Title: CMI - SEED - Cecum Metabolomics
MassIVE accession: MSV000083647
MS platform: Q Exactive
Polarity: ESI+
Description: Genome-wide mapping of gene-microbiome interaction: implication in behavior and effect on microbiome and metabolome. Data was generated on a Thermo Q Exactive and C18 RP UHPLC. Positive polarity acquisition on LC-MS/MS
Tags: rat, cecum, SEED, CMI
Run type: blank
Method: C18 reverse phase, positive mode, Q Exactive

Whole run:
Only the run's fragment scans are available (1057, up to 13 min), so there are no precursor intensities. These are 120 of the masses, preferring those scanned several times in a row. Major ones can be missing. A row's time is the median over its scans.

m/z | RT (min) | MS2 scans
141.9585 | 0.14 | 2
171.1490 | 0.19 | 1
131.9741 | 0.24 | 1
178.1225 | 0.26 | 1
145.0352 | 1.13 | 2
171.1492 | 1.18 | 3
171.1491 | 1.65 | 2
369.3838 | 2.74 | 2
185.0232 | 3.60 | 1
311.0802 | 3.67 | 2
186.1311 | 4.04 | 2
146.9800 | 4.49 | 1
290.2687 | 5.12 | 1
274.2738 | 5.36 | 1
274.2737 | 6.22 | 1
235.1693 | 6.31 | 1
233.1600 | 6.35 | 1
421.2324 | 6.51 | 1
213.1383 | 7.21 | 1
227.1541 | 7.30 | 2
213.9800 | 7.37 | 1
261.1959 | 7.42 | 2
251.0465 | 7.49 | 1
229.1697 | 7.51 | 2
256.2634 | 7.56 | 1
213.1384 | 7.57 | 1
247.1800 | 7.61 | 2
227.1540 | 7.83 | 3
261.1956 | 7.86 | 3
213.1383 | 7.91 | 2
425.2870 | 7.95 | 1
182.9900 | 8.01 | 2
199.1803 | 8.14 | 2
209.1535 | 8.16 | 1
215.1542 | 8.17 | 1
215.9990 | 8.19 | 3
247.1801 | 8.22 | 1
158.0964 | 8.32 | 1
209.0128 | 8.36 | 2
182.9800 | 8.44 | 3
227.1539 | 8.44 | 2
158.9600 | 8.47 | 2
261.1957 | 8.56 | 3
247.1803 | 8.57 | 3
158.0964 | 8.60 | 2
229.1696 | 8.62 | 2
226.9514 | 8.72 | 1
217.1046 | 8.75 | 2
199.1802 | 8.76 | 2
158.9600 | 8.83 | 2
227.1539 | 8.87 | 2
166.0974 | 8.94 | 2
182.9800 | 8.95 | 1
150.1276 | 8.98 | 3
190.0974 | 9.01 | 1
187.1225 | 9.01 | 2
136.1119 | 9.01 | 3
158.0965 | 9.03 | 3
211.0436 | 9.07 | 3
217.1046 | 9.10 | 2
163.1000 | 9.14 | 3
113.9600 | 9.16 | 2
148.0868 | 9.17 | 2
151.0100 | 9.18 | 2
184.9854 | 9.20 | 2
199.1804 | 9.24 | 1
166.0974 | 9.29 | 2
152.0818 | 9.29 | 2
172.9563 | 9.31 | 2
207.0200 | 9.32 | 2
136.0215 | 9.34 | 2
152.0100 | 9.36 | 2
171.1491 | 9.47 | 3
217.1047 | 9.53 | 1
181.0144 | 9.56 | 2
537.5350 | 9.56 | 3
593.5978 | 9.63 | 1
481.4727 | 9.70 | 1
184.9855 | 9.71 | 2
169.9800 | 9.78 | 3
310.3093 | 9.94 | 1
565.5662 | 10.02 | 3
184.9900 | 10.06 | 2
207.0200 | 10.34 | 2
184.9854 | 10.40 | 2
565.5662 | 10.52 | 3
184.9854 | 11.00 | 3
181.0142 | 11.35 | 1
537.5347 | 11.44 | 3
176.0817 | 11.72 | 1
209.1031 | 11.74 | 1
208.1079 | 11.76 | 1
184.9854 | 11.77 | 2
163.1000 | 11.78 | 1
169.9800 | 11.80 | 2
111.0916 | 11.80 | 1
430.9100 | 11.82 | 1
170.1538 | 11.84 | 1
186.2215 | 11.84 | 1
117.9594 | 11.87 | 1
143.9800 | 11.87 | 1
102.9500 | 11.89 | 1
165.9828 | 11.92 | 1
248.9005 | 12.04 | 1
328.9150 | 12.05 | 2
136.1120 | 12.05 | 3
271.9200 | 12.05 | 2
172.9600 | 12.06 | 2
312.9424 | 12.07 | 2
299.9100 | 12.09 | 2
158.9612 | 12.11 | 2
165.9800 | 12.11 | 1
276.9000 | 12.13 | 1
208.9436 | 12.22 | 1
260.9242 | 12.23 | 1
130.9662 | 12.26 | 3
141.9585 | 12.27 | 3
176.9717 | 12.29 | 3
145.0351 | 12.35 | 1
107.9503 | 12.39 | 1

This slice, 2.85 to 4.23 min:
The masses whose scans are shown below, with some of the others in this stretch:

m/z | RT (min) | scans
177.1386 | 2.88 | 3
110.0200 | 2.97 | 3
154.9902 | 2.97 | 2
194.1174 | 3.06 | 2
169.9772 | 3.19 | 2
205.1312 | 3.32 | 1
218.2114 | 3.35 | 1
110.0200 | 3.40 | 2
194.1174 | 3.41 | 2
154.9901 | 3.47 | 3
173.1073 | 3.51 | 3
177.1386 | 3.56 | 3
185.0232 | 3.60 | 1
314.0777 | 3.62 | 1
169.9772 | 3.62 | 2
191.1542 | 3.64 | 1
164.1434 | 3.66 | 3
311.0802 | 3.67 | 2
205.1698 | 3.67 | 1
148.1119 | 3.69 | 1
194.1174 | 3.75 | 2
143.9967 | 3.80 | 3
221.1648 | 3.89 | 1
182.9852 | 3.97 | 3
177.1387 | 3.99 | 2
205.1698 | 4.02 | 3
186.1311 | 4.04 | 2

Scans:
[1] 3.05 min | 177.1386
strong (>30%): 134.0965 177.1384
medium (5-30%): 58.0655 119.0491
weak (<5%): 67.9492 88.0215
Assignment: Ion C11H17N2+, likely [M+H]+ of C11H16N2; structure open.
Peak formulas, by exact mass: 58.0655 C3H8N+; 134.0965 C9H12N+ loss of C2H5N; 177.1384 C11H17N2+ precursor
Ranked candidates for C11H16N2 [M+H]+: 1-methyl-3-phenylpiperazine, CN1CCNC(c2ccccc2)C1 (0.15); 1-(3-Methylphenyl)piperazine, Cc1cccc(N2CCNCC2)c1 (0.10); 1-(4-methylphenyl)piperazine, Cc1ccc(N2CCNCC2)cc1 (0.03); not listed (0.72)

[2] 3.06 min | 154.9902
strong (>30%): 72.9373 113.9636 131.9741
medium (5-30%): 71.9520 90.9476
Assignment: Likely inorganic or metal-containing ion.

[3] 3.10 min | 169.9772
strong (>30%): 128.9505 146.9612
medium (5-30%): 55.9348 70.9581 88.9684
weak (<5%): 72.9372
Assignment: Likely inorganic or metal-containing ion.

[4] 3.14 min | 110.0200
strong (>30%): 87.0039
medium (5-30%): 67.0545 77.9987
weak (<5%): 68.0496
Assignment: Likely inorganic or metal-containing ion. A better scan would help confirm this.

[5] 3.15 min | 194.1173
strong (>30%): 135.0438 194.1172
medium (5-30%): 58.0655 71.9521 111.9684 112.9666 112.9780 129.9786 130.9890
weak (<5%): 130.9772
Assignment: Ion C11H16NO2+, likely [M]+ of C11H16NO2; structure open.
Peak formulas, by exact mass: 58.0655 C3H8N+; 135.0438 C8H7O2+ loss of C3H9N; 194.1172 C11H16NO2+ precursor
Ranked candidates for C11H16NO2 [M]+: (4-carboxyphenyl)methyl-trimethylazanium, C[N+](C)(C)Cc1ccc(C(=O)O)cc1 (0.48); (3-carboxyphenyl)methyl-trimethylazanium, C[N+](C)(C)Cc1cccc(C(=O)O)c1 (0.03); not listed (0.49)

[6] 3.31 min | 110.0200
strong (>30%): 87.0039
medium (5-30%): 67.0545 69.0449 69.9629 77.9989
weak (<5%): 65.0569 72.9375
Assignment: Likely inorganic or metal-containing ion. A better scan would help confirm this.

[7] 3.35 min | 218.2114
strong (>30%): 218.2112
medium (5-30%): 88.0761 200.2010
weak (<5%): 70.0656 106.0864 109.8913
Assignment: Ion formula C12H28NO2+; adduct and structure open.
Peak formulas, by exact mass: 70.0656 C4H8N+; 88.0761 C4H10NO+; 106.0864 C4H12NO2+; 200.2010 C12H26NO+ loss of H2O; 218.2112 C12H28NO2+ precursor

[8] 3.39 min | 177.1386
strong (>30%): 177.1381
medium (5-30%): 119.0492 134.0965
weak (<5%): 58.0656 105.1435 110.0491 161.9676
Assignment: Ion C11H17N2+, likely [M+H]+ of C11H16N2; structure open.
Peak formulas, by exact mass: 58.0656 C3H8N+; 134.0965 C9H12N+ loss of C2H5N; 177.1381 C11H17N2+ precursor
Ranked candidates for C11H16N2 [M+H]+: 1-methyl-3-phenylpiperazine, CN1CCNC(c2ccccc2)C1 (0.15); 1-(3-Methylphenyl)piperazine, Cc1cccc(N2CCNCC2)c1 (0.10); 1-(4-methylphenyl)piperazine, Cc1ccc(N2CCNCC2)cc1 (0.03); not listed (0.72)

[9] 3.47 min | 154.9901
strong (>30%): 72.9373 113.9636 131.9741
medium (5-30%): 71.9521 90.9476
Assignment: Likely inorganic or metal-containing ion.

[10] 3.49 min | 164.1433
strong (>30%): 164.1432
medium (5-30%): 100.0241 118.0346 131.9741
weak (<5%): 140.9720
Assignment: Tentative composition C11H18N+.

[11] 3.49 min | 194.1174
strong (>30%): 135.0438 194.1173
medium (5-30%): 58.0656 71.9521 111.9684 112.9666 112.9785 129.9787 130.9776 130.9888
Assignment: Ion C11H16NO2+, likely [M]+ of C11H16NO2; structure open.
Peak formulas, by exact mass: 58.0656 C3H8N+; 135.0438 C8H7O2+ loss of C3H9N; 194.1173 C11H16NO2+ precursor
Ranked candidates for C11H16NO2 [M]+: (4-carboxyphenyl)methyl-trimethylazanium, C[N+](C)(C)Cc1ccc(C(=O)O)cc1 (0.48); (3-carboxyphenyl)methyl-trimethylazanium, C[N+](C)(C)Cc1cccc(C(=O)O)c1 (0.03); not listed (0.49)

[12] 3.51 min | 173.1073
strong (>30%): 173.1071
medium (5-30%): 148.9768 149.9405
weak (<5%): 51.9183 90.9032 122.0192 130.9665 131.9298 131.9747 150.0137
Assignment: Likely inorganic or metal-containing ion. A better scan would help confirm this.

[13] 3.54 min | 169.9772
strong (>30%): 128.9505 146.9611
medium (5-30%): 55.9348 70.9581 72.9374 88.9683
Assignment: Likely inorganic or metal-containing ion.

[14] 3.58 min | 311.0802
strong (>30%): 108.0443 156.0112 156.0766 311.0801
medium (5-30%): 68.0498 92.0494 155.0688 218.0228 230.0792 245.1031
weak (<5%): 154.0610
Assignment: [M+H]+, C12H14N4O4S, COc1cc(NS(=O)(=O)c2ccc(N)cc2)nc(OC)n1, Sulfadimethoxine [level 2] Could also be Sulfadoxine (COc1ncnc(NS(=O)(=O)c2ccc(N)cc2)c1OC). Class: Benzenoids > Benzene and substituted derivatives.
Peak formulas, by exact mass: 92.0494 C6H6N+; 108.0443 C6H6NO+; 154.0610 C6H8N3O2+; 156.0112 C6H6NO2S+; 156.0766 C6H10N3O2+; 218.0228 C6H8N3O4S+ loss of C6H7N; 245.1031 C12H13N4O2+ loss of H2O2S; 311.0801 C12H15N4O4S+ precursor

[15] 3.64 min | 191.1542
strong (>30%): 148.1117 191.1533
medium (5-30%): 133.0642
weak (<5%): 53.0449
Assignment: Ion C12H19N2+, likely [M+H]+ of C12H18N2; structure open.
Peak formulas, by exact mass: 148.1117 C10H14N+ loss of C2H5N; 191.1533 C12H19N2+ precursor
Ranked candidates for C12H18N2 [M+H]+: 1-(2,3-dimethylphenyl)piperazine, Cc1cccc(N2CCNCC2)c1C (0.14); 1-(2,4-dimethylphenyl)piperazine, Cc1ccc(N2CCNCC2)c(C)c1 (0.12); 1-(3,4-dimethylphenyl)piperazine, Cc1ccc(N2CCNCC2)cc1C (0.08); not listed (0.66)

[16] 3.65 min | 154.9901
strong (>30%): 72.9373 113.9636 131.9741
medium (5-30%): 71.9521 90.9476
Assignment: Likely inorganic or metal-containing ion.

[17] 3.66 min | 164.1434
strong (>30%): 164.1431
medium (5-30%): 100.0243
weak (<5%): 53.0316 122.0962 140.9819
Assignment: Ion C11H18N+, likely [M+H]+ of C11H17N; structure open.

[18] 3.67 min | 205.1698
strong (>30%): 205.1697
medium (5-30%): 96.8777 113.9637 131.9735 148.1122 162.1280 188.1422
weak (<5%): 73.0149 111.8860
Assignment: Tentative composition C13H21N2+. Another ion of the same compound would help confirm this.

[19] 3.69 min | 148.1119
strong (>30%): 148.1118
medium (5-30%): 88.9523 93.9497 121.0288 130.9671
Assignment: Tentative composition C10H14N+.

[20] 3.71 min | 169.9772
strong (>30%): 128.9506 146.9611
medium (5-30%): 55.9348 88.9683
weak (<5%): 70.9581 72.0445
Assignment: Likely inorganic or metal-containing ion.

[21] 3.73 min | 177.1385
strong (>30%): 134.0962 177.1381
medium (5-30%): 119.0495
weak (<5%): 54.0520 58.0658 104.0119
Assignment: Ion C11H17N2+, likely [M+H]+ of C11H16N2; structure open.
Peak formulas, by exact mass: 58.0658 C3H8N+; 134.0962 C9H12N+ loss of C2H5N; 177.1381 C11H17N2+ precursor
Ranked candidates for C11H16N2 [M+H]+: 1-(3-Methylphenyl)piperazine, Cc1cccc(N2CCNCC2)c1 (0.20); 1-(4-methylphenyl)piperazine, Cc1ccc(N2CCNCC2)cc1 (0.05); Ortho-Methylphenylpiperazine, Cc1ccccc1N1CCNCC1 (0.03); 1-methyl-3-phenylpiperazine, CN1CCNC(c2ccccc2)C1 (0.03); not listed (0.69)

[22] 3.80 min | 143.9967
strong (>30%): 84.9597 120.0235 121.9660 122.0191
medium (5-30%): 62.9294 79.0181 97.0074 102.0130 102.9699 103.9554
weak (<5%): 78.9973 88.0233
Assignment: Likely inorganic or metal-containing ion. A better scan would help confirm this.

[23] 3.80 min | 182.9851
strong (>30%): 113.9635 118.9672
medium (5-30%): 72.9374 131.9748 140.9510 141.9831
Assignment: Likely inorganic or metal-containing ion.

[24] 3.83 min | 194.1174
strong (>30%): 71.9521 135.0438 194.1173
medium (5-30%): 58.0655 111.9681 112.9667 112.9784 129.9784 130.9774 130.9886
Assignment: Ion C11H16NO2+, likely [M]+ of C11H16NO2; structure open.

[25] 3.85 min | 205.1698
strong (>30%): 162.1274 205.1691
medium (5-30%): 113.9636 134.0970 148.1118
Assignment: Ion C13H21N2+, likely [M+H]+ of C13H20N2; structure open.
Peak formulas, by exact mass: 134.0970 C9H12N+ loss of C4H9N; 148.1118 C10H14N+ loss of C3H7N; 162.1274 C11H16N+ loss of C2H5N; 205.1691 C13H21N2+ precursor
Ranked candidates for C13H20N2 [M+H]+: 1-(3,5-dimethylphenyl)-1,4-diazepane, Cc1cc(C)cc(N2CCCNCC2)c1 (0.09); 1-(2,6-dimethylphenyl)-1,4-diazepane, Cc1cccc(C)c1N1CCCNCC1 (0.05); 1-(3,4-dimethylphenyl)-1,4-diazepane, Cc1ccc(N2CCCNCC2)cc1C (0.05); not listed (0.81)

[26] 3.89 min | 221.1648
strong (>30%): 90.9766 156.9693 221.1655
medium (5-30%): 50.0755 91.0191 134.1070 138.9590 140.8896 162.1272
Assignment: Tentative composition C13H21N2O+. Another ion of the same compound would help confirm this.

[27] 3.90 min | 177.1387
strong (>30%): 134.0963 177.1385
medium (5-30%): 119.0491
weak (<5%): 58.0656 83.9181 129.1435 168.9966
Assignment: Ion C11H17N2+, likely [M+H]+ of C11H16N2; structure open.
Peak formulas, by exact mass: 58.0656 C3H8N+; 134.0963 C9H12N+ loss of C2H5N; 177.1385 C11H17N2+ precursor
Ranked candidates for C11H16N2 [M+H]+: 1-methyl-3-phenylpiperazine, CN1CCNC(c2ccccc2)C1 (0.15); 1-(3-Methylphenyl)piperazine, Cc1cccc(N2CCNCC2)c1 (0.10); 1-(4-methylphenyl)piperazine, Cc1ccc(N2CCNCC2)cc1 (0.03); not listed (0.72)

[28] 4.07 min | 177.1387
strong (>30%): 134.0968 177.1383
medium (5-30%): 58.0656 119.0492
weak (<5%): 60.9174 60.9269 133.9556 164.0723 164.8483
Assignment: Ion formula C11H17N2+; adduct and structure open.
Peak formulas, by exact mass: 58.0656 C3H8N+; 134.0968 C9H12N+ loss of C2H5N; 177.1383 C11H17N2+ precursor
Ranked candidates for C11H16N2 [M+H]+: 1-methyl-3-phenylpiperazine, CN1CCNC(c2ccccc2)C1 (0.15); 1-(3-Methylphenyl)piperazine, Cc1cccc(N2CCNCC2)c1 (0.10); 1-(4-methylphenyl)piperazine, Cc1ccc(N2CCNCC2)cc1 (0.03); not listed (0.72)

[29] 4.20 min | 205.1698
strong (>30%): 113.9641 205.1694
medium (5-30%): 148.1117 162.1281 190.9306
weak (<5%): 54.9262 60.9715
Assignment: Ion formula C13H21N2+; adduct and structure open. A better scan would help confirm this.

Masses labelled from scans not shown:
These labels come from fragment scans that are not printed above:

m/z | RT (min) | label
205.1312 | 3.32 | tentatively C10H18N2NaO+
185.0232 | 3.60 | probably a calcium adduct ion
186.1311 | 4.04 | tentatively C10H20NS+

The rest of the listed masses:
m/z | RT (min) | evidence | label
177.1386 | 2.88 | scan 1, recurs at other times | probably C11H16N2 [M+H]+ (perhaps background, or a peak's tail)
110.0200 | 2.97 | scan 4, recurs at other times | probably an inorganic or metal-containing ion (perhaps background, or a peak's tail)
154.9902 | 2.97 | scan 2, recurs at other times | probably an inorganic or metal-containing ion (perhaps background, or a peak's tail)
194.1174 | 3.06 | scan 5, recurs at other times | probably C11H16NO2 [M]+ (perhaps background, or a peak's tail)
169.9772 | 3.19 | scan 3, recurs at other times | probably an inorganic or metal-containing ion (perhaps background, or a peak's tail)
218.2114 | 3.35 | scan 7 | C12H28NO2+
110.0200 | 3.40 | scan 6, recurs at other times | probably an inorganic or metal-containing ion (perhaps background, or a peak's tail)
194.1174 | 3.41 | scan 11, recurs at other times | probably C11H16NO2 [M]+ (perhaps background, or a peak's tail)
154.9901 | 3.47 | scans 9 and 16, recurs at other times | probably an inorganic or metal-containing ion (perhaps background, or a peak's tail)
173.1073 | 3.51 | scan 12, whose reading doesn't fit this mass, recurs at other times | unknown (perhaps background, or a peak's tail)
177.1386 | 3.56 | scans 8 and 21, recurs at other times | probably C11H16N2 [M+H]+ (perhaps background, or a peak's tail)
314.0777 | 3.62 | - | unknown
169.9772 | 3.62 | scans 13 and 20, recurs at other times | probably an inorganic or metal-containing ion (perhaps background, or a peak's tail)
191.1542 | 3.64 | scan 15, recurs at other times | probably C12H18N2 [M+H]+ (perhaps background, or a peak's tail)
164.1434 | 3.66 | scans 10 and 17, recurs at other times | probably C11H17N [M+H]+ (perhaps background, or a peak's tail)
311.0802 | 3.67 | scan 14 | putatively Sulfadimethoxine or an isomer, C12H14N4O4S [M+H]+, often an added standard
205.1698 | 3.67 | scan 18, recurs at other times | tentatively C13H21N2+ (perhaps background, or a peak's tail)
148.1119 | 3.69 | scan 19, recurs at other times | tentatively C10H14N+ (perhaps background, or a peak's tail)
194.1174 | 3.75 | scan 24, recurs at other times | probably C11H16NO2 [M]+ (perhaps background, or a peak's tail)
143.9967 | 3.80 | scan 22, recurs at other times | probably an inorganic or metal-containing ion (perhaps background, or a peak's tail)
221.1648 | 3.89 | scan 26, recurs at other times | tentatively C13H21N2O+ (perhaps background, or a peak's tail)
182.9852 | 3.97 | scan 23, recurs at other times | probably an inorganic or metal-containing ion (perhaps background, or a peak's tail)
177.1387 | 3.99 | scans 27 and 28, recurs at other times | probably C11H16N2 [M+H]+ (perhaps background, or a peak's tail)
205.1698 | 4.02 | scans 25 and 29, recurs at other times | probably C13H20N2 [M+H]+ (perhaps background, or a peak's tail)